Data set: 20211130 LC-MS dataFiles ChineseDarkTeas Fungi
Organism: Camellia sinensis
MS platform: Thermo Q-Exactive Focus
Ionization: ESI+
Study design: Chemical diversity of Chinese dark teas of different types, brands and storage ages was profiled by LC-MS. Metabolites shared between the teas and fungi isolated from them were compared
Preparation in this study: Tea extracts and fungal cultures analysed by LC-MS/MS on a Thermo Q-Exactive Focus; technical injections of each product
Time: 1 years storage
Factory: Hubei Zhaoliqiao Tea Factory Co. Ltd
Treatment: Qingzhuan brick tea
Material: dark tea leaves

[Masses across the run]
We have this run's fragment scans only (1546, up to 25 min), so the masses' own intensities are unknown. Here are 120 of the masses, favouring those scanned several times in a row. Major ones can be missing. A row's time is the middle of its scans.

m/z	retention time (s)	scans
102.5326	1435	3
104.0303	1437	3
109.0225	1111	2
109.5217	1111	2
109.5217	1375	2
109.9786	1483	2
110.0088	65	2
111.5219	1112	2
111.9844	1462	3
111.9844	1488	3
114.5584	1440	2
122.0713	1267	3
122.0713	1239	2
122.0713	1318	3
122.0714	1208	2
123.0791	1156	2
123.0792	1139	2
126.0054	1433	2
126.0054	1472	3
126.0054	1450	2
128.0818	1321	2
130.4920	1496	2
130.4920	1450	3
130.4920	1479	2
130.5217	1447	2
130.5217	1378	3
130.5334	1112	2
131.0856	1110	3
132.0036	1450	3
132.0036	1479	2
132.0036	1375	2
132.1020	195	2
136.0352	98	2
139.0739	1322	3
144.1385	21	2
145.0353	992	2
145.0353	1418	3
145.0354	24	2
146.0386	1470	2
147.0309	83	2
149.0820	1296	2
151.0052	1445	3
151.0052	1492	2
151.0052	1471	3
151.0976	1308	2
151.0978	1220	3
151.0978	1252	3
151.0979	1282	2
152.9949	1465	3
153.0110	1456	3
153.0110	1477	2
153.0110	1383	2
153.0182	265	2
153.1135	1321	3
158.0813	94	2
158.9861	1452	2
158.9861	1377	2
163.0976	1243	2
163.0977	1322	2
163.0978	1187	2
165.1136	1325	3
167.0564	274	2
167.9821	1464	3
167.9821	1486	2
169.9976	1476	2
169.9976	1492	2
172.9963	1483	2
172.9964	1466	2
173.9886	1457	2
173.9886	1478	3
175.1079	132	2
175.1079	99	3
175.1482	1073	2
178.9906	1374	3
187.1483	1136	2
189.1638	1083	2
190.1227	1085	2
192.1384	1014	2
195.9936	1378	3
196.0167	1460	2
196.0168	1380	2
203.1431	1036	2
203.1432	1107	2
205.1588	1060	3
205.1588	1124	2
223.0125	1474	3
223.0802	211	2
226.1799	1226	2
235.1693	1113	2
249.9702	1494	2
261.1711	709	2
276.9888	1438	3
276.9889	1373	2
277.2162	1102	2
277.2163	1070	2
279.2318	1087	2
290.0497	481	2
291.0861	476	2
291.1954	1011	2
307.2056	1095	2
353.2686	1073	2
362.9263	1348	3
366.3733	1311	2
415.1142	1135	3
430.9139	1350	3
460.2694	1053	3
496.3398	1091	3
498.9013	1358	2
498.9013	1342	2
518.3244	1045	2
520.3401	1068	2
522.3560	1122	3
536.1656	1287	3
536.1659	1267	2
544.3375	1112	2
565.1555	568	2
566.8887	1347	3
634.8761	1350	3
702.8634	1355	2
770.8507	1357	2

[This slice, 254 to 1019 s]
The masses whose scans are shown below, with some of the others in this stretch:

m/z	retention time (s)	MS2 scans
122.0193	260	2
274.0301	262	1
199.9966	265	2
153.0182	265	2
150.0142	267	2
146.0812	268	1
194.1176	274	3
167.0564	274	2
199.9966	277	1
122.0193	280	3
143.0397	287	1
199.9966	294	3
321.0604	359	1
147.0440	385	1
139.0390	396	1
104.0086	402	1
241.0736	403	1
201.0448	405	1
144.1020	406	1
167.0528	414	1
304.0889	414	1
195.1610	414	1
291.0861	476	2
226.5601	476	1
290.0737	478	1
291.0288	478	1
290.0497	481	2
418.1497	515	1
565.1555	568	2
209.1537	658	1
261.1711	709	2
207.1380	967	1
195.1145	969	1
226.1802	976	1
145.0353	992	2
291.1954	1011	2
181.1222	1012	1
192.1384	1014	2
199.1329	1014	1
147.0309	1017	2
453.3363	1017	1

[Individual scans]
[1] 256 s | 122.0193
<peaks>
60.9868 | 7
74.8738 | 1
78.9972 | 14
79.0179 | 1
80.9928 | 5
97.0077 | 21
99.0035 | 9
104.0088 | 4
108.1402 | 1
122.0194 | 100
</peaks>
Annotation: Neutral losses: H2O to 104.0088. No confident formula. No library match.

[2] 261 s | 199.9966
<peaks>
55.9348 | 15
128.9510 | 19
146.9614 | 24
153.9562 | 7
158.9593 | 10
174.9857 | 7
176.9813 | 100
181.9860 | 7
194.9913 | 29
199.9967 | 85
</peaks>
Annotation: Likely inorganic or metal-containing ion. Confidence 0.80.

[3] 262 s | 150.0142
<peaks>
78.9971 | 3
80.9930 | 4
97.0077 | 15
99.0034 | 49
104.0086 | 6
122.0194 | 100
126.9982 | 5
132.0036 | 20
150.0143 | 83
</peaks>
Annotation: Neutral losses: H2O to 132.0036, CO to 122.0194. No confident formula. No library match.

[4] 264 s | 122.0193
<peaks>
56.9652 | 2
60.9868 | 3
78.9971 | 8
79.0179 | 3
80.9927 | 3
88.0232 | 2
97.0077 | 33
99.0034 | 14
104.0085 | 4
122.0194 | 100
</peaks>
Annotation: Neutral losses: H2O to 104.0085. No confident formula. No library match.

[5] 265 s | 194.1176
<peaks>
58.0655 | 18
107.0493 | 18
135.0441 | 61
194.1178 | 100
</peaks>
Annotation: Likely formula C11H16NO2 ([M]+, ion C11H16NO2+). Confidence 0.88.
Annotated peaks:
- 58.0655: C3H8N+ (C8H8O2 lost)
- 107.0493: C7H7O+ (C4H9NO lost)
- 135.0441: C8H7O2+ (C3H9N lost)
- 194.1178: C11H16NO2+ precursor
Chance of each structure for C11H16NO2 [M]+:
- (4-carboxyphenyl)methyl-trimethylazanium, C[N+](C)(C)Cc1ccc(C(=O)O)cc1 (0.53)
- (3-carboxyphenyl)methyl-trimethylazanium, C[N+](C)(C)Cc1cccc(C(=O)O)c1 (0.06)
- other (0.41)

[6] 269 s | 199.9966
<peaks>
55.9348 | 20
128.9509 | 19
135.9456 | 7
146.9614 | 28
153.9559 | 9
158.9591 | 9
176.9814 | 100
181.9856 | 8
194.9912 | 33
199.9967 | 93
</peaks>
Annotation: Likely inorganic or metal-containing ion. Confidence 0.80.

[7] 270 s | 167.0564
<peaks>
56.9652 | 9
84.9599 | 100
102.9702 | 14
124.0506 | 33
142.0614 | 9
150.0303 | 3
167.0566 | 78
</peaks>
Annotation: Likely formula C6H6N4O2 ([M+H]+, ion C6H7N4O2+). Much of the strong signal is not assigned to this ion.

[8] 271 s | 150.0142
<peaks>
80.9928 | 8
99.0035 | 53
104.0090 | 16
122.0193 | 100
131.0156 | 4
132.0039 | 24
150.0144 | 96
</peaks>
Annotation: Neutral losses: H2O to 132.0039, CO to 122.0193, CH2O2 to 104.0090. No confident formula. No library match.

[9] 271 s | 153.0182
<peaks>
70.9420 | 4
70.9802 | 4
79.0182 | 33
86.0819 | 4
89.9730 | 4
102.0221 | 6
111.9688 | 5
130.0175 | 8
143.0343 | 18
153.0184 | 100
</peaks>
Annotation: Tentatively Gallic acid, O=C(O)c1cc(O)c(O)c(O)c1 or a related isomer (C7H6O5, [M+H-H2O]+).

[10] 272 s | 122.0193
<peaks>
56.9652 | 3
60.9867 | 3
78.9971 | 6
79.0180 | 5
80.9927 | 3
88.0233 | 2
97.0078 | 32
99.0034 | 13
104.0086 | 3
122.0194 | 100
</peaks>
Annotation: Neutral losses: H2O to 104.0086. No confident formula. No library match.

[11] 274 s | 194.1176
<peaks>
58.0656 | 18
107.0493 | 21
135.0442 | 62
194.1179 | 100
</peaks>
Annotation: Likely formula C11H16NO2 ([M]+, ion C11H16NO2+). Confidence 0.88.
Annotated peaks:
- 58.0656: C3H8N+ (C8H8O2 lost)
- 107.0493: C7H7O+ (C4H9NO lost)
- 135.0442: C8H7O2+ (C3H9N lost)
- 194.1179: C11H16NO2+ precursor
Chance of each structure for C11H16NO2 [M]+:
- (4-carboxyphenyl)methyl-trimethylazanium, C[N+](C)(C)Cc1ccc(C(=O)O)cc1 (0.52)
- (3-carboxyphenyl)methyl-trimethylazanium, C[N+](C)(C)Cc1cccc(C(=O)O)c1 (0.06)
- other (0.42)

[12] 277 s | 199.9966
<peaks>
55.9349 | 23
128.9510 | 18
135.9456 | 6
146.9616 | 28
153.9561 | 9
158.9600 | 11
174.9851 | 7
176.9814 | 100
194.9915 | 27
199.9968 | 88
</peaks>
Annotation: Likely inorganic or metal-containing ion. Confidence 0.80.

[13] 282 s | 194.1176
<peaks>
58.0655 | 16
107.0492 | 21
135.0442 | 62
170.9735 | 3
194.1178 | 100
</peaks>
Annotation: Likely formula C11H16NO2 ([M]+, ion C11H16NO2+). Confidence 0.88.
Annotated peaks:
- 58.0655: C3H8N+ (C8H8O2 lost)
- 107.0492: C7H7O+ (C4H9NO lost)
- 135.0442: C8H7O2+ (C3H9N lost)
- 194.1178: C11H16NO2+ precursor
Chance of each structure for C11H16NO2 [M]+:
- (4-carboxyphenyl)methyl-trimethylazanium, C[N+](C)(C)Cc1ccc(C(=O)O)cc1 (0.52)
- (3-carboxyphenyl)methyl-trimethylazanium, C[N+](C)(C)Cc1cccc(C(=O)O)c1 (0.06)
- other (0.42)

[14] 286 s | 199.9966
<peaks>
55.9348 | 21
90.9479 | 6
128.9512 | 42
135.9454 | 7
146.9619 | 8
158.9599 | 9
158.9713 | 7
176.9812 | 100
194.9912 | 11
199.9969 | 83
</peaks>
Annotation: Likely inorganic or metal-containing ion. Confidence 0.80.

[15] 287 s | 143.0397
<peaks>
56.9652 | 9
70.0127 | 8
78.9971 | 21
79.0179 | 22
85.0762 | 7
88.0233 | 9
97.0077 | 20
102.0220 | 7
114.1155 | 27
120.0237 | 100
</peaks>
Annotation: No confident formula. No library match.

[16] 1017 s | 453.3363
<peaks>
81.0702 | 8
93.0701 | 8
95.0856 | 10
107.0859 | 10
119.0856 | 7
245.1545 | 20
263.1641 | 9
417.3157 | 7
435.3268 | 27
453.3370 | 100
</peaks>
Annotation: Ion formula C30H45O3+; adduct and structure open. Confidence 0.99. Likely class: Prenol lipids.
Annotated peaks:
- 81.0702: C6H9+
- 93.0701: C7H9+
- 95.0856: C7H11+
- 107.0859: C8H11+
- 119.0856: C9H11+
- 245.1545: C16H21O2+
- 263.1641: C16H23O3+ (C14H22 lost)
- 417.3157: C30H41O+ (2 H2O lost)
- 435.3268: C30H43O2+ (H2O lost)
- 453.3370: C30H45O3+ precursor

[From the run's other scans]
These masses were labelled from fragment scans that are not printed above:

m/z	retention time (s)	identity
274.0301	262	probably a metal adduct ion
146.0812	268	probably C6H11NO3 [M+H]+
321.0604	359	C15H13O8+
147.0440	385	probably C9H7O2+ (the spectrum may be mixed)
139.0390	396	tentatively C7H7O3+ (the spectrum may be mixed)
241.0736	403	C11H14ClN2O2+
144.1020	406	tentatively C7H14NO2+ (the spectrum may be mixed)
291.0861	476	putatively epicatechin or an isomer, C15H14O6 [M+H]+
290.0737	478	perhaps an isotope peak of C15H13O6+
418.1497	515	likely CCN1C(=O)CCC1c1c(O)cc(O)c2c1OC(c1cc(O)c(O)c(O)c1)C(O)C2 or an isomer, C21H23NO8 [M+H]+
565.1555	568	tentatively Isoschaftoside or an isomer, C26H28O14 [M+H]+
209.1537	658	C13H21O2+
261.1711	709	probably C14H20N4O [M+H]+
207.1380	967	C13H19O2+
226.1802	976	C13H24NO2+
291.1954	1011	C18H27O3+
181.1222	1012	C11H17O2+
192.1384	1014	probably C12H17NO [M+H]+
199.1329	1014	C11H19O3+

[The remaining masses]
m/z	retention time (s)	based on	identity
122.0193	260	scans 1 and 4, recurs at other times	no label (perhaps background, or a peak's tail)
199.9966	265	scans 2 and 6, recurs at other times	probably an inorganic or metal-containing ion (perhaps background, or a peak's tail)
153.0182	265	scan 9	tentatively Gallic acid or an isomer, C7H6O5 [M+H-H2O]+
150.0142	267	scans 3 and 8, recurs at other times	no label (perhaps background, or a peak's tail)
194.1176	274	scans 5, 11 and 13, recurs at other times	probably C11H16NO2 [M]+ (perhaps background, or a peak's tail)
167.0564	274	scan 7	probably C6H6N4O2 [M+H]+ (the spectrum may be mixed)
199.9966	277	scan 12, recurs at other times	probably an inorganic or metal-containing ion (perhaps background, or a peak's tail)
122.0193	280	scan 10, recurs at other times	no label (perhaps background, or a peak's tail)
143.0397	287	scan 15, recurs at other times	no label (perhaps background, or a peak's tail)
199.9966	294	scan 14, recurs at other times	probably an inorganic or metal-containing ion (perhaps background, or a peak's tail)
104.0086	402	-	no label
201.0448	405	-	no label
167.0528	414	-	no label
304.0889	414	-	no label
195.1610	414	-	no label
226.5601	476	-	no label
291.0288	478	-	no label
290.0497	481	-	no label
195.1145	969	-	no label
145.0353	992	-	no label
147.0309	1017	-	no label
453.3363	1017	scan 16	C30H45O3+